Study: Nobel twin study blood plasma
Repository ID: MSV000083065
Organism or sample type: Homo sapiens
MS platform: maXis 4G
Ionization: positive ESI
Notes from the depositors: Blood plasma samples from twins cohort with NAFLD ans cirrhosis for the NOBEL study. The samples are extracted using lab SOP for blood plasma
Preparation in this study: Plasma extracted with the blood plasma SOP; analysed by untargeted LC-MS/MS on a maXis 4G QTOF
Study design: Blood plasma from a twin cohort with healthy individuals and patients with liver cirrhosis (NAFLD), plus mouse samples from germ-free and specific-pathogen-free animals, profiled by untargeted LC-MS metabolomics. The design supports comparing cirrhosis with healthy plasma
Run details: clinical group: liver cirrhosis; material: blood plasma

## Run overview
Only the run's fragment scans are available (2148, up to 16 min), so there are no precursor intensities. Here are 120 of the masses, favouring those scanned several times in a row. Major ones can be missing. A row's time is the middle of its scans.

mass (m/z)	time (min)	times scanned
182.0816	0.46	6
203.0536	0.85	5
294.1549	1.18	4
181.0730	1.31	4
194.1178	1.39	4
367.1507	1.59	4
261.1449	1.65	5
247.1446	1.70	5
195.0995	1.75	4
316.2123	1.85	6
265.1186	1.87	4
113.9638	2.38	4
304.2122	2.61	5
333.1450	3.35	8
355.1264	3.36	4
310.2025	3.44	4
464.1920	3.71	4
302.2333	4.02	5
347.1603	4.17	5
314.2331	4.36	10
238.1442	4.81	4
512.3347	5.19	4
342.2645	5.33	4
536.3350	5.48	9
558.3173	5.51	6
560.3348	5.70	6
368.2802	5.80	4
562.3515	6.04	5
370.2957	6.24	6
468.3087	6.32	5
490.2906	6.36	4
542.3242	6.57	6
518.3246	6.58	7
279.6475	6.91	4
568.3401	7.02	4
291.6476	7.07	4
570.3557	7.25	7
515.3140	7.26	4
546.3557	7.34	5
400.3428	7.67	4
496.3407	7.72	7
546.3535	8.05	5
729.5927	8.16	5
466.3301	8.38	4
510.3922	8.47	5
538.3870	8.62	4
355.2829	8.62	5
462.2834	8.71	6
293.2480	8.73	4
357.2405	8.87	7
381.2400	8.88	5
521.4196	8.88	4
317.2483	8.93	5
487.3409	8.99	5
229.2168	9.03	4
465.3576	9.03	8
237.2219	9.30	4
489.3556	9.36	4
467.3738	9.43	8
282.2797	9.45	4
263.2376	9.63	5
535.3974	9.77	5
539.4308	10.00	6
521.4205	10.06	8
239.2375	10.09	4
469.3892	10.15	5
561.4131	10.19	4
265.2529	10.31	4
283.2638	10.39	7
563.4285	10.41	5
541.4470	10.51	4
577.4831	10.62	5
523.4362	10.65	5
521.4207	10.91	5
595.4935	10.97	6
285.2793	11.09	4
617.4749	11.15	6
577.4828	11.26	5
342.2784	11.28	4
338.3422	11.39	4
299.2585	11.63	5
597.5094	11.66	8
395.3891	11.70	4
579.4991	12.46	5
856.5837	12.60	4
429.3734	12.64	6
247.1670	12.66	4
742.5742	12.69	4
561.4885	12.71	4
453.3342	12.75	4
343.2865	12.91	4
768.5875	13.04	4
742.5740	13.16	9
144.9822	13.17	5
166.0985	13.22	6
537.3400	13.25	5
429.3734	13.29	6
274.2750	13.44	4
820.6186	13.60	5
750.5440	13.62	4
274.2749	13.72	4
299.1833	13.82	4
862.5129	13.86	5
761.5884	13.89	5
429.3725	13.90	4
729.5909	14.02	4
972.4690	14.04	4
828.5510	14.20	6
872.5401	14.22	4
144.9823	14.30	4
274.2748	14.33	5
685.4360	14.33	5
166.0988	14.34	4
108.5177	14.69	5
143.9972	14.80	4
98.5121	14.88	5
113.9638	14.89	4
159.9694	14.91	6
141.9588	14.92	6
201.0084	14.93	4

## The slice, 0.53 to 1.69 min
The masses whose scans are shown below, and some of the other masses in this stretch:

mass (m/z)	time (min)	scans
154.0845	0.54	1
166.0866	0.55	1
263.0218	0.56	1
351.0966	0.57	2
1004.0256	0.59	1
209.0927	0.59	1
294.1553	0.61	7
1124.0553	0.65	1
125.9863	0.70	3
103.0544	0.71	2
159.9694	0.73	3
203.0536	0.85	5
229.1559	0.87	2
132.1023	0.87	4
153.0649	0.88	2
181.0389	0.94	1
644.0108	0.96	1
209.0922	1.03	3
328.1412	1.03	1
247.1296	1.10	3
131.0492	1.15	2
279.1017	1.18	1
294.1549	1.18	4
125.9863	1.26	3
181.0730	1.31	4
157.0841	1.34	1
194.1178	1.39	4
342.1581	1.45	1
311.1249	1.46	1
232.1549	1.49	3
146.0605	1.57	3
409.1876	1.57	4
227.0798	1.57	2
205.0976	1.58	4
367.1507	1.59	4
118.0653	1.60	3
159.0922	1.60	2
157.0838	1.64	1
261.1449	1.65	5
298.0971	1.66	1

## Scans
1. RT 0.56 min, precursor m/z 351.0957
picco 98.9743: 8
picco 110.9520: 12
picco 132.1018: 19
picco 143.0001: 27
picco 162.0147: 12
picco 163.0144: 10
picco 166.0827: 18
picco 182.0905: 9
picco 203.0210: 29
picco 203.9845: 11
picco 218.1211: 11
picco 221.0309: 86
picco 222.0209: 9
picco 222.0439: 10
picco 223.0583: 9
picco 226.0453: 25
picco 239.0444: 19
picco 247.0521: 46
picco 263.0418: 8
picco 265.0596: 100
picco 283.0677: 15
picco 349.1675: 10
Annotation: By mass alone: 132.1018 C6H14NO2+. Formula: undetermined. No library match.

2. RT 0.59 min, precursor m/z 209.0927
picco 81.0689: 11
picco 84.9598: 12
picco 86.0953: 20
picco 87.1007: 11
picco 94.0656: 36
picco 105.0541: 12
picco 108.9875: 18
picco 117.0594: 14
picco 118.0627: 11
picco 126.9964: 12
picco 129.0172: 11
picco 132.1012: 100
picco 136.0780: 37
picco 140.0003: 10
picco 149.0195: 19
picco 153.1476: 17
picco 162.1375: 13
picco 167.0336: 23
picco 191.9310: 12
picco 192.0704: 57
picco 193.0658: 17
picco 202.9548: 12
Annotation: Composition C10H13N2O3+; not identified further. A better scan would help confirm this. Some main peaks are unassigned, so the spectrum may be mixed.

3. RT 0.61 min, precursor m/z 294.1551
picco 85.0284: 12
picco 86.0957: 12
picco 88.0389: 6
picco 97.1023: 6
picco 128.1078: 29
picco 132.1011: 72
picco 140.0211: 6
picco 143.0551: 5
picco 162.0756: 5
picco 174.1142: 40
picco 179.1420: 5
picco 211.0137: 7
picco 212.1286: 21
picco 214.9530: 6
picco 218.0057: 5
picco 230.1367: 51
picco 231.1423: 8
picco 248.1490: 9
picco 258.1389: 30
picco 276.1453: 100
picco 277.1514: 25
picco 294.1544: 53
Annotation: Ion C12H24NO7+, likely [M+H]+ of C12H23NO7; structure open. A better scan would help confirm this.
Annotated peaks: m/z 85.0284 C4H5O2+ | m/z 86.0957 C5H12N+ | m/z 88.0389 C3H6NO2+ | m/z 128.1078 C7H14NO+ | m/z 132.1011 C6H14NO2+ | m/z 162.0756 C6H12NO4+ | m/z 212.1286 C11H18NO3+ | m/z 248.1490 C11H22NO5+ | m/z 276.1453 C12H22NO6+ | m/z 294.1544 precursor

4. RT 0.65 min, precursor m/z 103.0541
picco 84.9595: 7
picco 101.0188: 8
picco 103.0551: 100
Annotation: Best ion formula, uncertain: C8H7+. A better scan would help confirm this.

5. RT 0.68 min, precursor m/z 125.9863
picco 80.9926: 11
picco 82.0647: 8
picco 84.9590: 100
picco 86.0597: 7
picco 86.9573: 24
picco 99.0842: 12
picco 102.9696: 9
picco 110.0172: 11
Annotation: Formula: undetermined. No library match.

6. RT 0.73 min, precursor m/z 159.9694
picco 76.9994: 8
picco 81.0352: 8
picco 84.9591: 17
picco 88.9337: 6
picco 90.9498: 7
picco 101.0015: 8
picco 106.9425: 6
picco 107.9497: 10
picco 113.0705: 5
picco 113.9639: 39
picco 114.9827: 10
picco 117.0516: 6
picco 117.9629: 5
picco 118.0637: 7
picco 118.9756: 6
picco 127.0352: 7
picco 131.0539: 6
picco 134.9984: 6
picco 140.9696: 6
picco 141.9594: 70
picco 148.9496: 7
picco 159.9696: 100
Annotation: Reads as inorganic or metal-containing ion.

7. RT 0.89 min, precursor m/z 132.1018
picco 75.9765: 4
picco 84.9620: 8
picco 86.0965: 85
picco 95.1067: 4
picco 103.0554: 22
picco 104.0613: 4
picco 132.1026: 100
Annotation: Tentatively Leucine, CC(C)CC(N)C(=O)O or a related isomer (C6H13NO2, [M+H]+). Likely class: Carboxylic acids and derivatives.
Annotated peaks: m/z 86.0965 C5H12N+ | m/z 132.1026 precursor

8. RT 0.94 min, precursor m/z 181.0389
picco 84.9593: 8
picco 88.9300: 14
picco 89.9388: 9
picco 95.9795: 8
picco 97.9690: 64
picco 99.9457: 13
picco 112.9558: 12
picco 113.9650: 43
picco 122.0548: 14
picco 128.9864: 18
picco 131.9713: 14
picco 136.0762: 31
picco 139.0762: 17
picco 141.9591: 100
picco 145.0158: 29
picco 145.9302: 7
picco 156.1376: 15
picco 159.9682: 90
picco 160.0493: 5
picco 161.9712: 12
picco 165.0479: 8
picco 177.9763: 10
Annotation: Reads as inorganic or metal-containing ion.

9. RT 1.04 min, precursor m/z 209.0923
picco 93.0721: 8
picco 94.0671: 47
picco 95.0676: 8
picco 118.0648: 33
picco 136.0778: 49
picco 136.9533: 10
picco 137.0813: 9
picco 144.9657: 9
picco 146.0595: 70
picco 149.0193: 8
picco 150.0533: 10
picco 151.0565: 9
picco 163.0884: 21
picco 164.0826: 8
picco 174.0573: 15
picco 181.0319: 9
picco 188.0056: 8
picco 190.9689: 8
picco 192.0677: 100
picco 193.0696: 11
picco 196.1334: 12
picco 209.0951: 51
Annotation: By mass alone: 118.0648 C8H8N+. Formula: undetermined. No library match.

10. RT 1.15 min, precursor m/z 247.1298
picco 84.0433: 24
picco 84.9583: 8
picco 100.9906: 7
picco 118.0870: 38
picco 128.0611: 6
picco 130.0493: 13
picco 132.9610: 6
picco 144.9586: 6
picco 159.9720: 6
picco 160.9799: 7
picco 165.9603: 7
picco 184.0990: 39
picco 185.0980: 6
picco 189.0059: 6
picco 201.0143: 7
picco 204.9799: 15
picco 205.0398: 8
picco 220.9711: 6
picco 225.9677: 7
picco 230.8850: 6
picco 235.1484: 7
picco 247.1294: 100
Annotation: Composition C10H19N2O5+; not identified further. A better scan would help confirm this.

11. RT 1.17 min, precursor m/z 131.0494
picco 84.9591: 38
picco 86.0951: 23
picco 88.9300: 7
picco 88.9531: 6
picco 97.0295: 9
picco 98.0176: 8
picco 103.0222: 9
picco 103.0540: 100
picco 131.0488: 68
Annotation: Losses from the precursor: CO to 103.0540. By mass alone: 103.0540 C8H7+. Formula: undetermined. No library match.

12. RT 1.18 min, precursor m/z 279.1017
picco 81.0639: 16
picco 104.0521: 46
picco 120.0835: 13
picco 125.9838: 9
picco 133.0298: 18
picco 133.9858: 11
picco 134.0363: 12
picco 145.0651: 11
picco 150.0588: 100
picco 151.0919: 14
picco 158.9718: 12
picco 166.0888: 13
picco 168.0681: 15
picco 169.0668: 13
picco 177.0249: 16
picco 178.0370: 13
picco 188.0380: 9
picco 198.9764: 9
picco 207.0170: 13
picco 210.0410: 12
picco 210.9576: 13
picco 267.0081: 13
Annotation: Tentatively gamma-Glutamylmethionine, CSCCC(NC(=O)CCC(N)C(=O)O)C(=O)O or a related isomer (C10H18N2O5S, [M+H]+).
Annotated peaks: m/z 104.0521 C4H10NS+ | m/z 120.0835 C5H14NS+ | m/z 134.0363 C8H6O2+• | m/z 145.0651 C10H9O+ | m/z 150.0588 C5H12NO2S+ | m/z 166.0888 C6H16NO2S+ | m/z 168.0681 C5H14NO3S+ | m/z 177.0249 C9H7NOS+• | m/z 188.0380 C7H10NO3S+
Chance of each structure for C10H18N2O5S [M+H]+: gamma-Glutamylmethionine, CSCCC(NC(=O)CCC(N)C(=O)O)C(=O)O, p=0.44 | something else, p=0.56

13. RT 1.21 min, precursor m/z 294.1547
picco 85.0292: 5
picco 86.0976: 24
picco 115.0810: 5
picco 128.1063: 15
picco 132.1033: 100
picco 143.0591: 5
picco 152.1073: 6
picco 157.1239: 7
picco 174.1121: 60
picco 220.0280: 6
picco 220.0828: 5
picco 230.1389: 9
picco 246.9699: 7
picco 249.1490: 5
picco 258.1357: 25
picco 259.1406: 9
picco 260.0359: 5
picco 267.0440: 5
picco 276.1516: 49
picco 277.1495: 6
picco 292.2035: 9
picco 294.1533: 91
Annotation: Best ion formula, uncertain: C12H24NO7+.

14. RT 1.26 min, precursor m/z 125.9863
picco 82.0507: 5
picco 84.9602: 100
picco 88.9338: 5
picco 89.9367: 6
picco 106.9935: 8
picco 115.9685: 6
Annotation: Likely calcium adduct ion: CaC3H4NO2+.

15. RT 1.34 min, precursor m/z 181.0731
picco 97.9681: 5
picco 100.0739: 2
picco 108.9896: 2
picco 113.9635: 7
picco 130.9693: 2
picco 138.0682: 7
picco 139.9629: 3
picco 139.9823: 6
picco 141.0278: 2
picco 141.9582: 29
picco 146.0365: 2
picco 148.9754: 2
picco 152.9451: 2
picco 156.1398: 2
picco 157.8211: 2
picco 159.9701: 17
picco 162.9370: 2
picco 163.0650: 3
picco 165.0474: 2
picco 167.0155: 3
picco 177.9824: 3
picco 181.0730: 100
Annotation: Best ion formula, uncertain: C7H9N4O2+. A better scan would help confirm this.

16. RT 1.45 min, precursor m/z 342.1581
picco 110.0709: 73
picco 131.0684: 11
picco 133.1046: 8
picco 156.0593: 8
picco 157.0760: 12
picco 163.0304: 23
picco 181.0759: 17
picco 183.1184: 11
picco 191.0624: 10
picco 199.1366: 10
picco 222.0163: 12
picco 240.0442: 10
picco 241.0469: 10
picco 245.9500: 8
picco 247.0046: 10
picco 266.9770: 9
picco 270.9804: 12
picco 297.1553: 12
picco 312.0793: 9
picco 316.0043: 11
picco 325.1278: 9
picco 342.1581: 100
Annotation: Composition C17H20N5O3+; not identified further. A better scan would help confirm this.

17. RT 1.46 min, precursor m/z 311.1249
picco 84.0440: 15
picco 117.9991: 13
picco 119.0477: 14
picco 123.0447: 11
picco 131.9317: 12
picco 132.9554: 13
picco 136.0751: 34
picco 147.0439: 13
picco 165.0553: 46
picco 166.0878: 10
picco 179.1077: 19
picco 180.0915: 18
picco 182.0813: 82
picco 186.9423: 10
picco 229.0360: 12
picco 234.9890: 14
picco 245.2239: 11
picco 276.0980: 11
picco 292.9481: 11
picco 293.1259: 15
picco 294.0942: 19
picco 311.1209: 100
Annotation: Losses from the precursor: C5H7NO3 to 182.0813. By mass alone: 123.0447 C7H7O2+, 84.0440 C4H6NO+. Commonly read as 84.0440 (glutamate or glutamine fragment), though other structures fit. Formula: undetermined. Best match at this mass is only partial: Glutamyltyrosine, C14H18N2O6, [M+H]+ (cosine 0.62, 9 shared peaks).

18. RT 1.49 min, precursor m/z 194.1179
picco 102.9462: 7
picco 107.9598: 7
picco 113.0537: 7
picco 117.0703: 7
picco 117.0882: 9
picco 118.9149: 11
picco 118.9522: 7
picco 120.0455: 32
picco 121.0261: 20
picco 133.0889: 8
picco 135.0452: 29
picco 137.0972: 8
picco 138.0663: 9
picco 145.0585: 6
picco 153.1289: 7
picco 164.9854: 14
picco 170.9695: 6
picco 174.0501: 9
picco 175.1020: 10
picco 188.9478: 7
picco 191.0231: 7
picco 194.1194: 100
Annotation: Losses from the precursor: C3H9N to 135.0452. By mass alone: 138.0663 C6H8N3O+, 117.0703 C9H9+. Formula: undetermined. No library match.

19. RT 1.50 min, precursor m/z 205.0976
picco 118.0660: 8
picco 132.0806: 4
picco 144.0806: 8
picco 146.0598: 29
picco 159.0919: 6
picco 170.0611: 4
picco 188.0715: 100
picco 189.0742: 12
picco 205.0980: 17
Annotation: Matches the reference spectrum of Tryptophan. Formula C11H12N2O2, ion [M+H]+, structure c1[nH]c2ccccc2c1CC(N)C(=O)O. Could also be O=C(O)CNCc1c[nH]c2ccccc12. Compound class: Organoheterocyclic compounds / Indoles and derivatives.
Annotated peaks: m/z 118.0660 C8H8N+ | m/z 132.0806 C9H10N+ | m/z 144.0806 C10H10N+ | m/z 146.0598 C9H8NO+ | m/z 159.0919 C10H11N2+ | m/z 170.0611 C11H8NO+ | m/z 188.0715 C11H10NO2+ | m/z 205.0980 precursor

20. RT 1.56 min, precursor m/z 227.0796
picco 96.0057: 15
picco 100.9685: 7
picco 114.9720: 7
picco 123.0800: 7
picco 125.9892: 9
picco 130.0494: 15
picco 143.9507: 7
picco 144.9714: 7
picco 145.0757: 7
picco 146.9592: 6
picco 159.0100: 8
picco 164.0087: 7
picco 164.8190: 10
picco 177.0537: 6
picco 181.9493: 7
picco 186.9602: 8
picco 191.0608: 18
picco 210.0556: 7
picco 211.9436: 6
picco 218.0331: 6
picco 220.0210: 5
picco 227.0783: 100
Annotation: Appears at about the same time as scan 19, and the two masses fit one molecule, C11H12N2O2, as [M+H]+ there and [M+Na]+ here. The ion is then C11H12N2NaO2+.

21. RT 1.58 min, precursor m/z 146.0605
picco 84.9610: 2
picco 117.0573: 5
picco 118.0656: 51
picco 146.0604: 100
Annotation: Composition C9H8NO+; not identified further. A better scan would help confirm this.
Annotated peaks: m/z 117.0573 C8H7N+• | m/z 118.0656 C8H8N+ | m/z 146.0604 precursor

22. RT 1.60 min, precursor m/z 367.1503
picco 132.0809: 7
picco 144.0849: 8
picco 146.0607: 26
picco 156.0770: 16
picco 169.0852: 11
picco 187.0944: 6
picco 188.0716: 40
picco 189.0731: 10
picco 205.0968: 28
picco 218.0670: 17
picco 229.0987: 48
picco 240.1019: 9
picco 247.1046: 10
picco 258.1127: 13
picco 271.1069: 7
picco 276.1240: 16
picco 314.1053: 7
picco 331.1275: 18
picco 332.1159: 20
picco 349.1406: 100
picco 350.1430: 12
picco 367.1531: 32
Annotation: Ion C17H23N2O7+, likely [M+H]+ of C17H22N2O7; structure open. A better scan would help confirm this.
Annotated peaks: m/z 132.0809 C9H10N+ | m/z 146.0607 C9H8NO+ | m/z 169.0852 C9H13O3+ | m/z 188.0716 C11H10NO2+ | m/z 205.0968 C11H13N2O2+ | m/z 218.0670 C8H12NO6+ | m/z 240.1019 C15H14NO2+ | m/z 258.1127 C15H16NO3+ | m/z 271.1069 C15H15N2O3+ | m/z 276.1240 C15H18NO4+ | m/z 349.1406 C17H21N2O6+ | m/z 367.1531 precursor
Chance of each structure for C17H22N2O7 [M+H]+: 1-beta-D-Glucopyranosyl-L-tryptophan, NC(Cc1cn(C2OC(CO)C(O)C(O)C2O)c2ccccc12)C(=O)O, p=0.11 | Tryptophan 2-C-mannoside, NC(Cc1c(C2OC(CO)C(O)C(O)C2O)[nH]c2ccccc12)C(=O)O, p=0.08 | something else, p=0.81

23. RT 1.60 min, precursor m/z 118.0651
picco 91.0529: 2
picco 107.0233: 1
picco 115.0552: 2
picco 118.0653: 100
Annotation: Composition C8H8N+; not identified further. A better scan would help confirm this.

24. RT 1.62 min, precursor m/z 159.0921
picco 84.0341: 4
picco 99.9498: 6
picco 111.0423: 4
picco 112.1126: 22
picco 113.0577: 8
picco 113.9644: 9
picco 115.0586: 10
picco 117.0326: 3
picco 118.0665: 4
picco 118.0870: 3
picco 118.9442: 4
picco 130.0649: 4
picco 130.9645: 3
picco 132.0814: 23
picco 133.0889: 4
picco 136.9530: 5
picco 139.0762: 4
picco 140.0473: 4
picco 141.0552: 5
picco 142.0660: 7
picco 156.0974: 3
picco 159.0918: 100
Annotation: Ion C10H11N2+, likely [M+H]+ of C10H10N2; structure open.

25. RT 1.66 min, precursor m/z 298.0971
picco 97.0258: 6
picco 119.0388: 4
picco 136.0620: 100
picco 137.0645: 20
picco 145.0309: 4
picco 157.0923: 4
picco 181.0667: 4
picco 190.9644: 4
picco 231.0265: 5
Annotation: Tentatively 5'-methylthioadenosine, CSCC1OC(n2cnc3c(N)ncnc32)C(O)C1O or a related isomer (C11H15N5O3S, [M+H]+).
Annotated peaks: m/z 136.0620 C5H6N5+
Chance of each structure for C11H15N5O3S [M+H]+: 5'-methylthioadenosine, CSCC1OC(n2cnc3c(N)ncnc32)C(O)C1O, p=0.34 | something else, p=0.66

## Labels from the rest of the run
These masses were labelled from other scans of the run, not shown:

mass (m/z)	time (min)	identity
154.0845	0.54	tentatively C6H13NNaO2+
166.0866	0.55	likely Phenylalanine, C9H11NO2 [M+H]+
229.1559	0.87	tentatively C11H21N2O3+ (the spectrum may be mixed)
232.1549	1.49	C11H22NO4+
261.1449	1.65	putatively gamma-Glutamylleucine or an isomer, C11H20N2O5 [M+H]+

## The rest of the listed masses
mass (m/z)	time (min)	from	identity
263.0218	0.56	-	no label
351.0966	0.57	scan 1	no label
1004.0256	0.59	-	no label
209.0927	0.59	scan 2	probably C10H13N2O3+ (the spectrum may be mixed)
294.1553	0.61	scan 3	probably C12H23NO7 [M+H]+
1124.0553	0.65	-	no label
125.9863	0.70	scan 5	no label
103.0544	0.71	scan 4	tentatively C8H7+
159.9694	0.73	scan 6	probably an inorganic or metal-containing ion
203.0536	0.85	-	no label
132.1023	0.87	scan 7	tentatively Leucine or an isomer, C6H13NO2 [M+H]+
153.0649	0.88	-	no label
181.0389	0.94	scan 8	probably an inorganic or metal-containing ion
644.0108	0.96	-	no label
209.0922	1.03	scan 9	no label
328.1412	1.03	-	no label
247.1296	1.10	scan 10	probably C10H19N2O5+
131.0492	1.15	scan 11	no label
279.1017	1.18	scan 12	tentatively gamma-Glutamylmethionine or an isomer, C10H18N2O5S [M+H]+
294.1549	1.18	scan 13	tentatively C12H24NO7+
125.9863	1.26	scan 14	probably a calcium adduct ion
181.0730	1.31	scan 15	tentatively C7H9N4O2+
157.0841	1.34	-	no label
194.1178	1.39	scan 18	no label
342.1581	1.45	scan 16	probably C17H20N5O3+
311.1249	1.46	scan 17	no label
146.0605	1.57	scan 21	probably C9H8NO+
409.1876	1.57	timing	probably [2M+H]+ of the molecule that gives 205.0976 (putatively Tryptophan or an isomer)
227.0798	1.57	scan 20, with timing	probably [M+Na]+ of the molecule that gives 205.0976 (putatively Tryptophan or an isomer)
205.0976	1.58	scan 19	putatively Tryptophan or an isomer, C11H12N2O2 [M+H]+
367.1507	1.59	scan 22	probably C17H22N2O7 [M+H]+
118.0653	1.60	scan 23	probably C8H8N+
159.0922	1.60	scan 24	probably C10H10N2 [M+H]+
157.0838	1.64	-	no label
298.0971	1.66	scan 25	tentatively 5'-methylthioadenosine or an isomer, C11H15N5O3S [M+H]+

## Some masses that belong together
- At 1.58 min, 3 masses probably come from one molecule, putatively Tryptophan or an isomer (C11H12N2O2): 205.0976 [M+H]+, 227.0798 [M+Na]+ and 409.1876 [2M+H]+.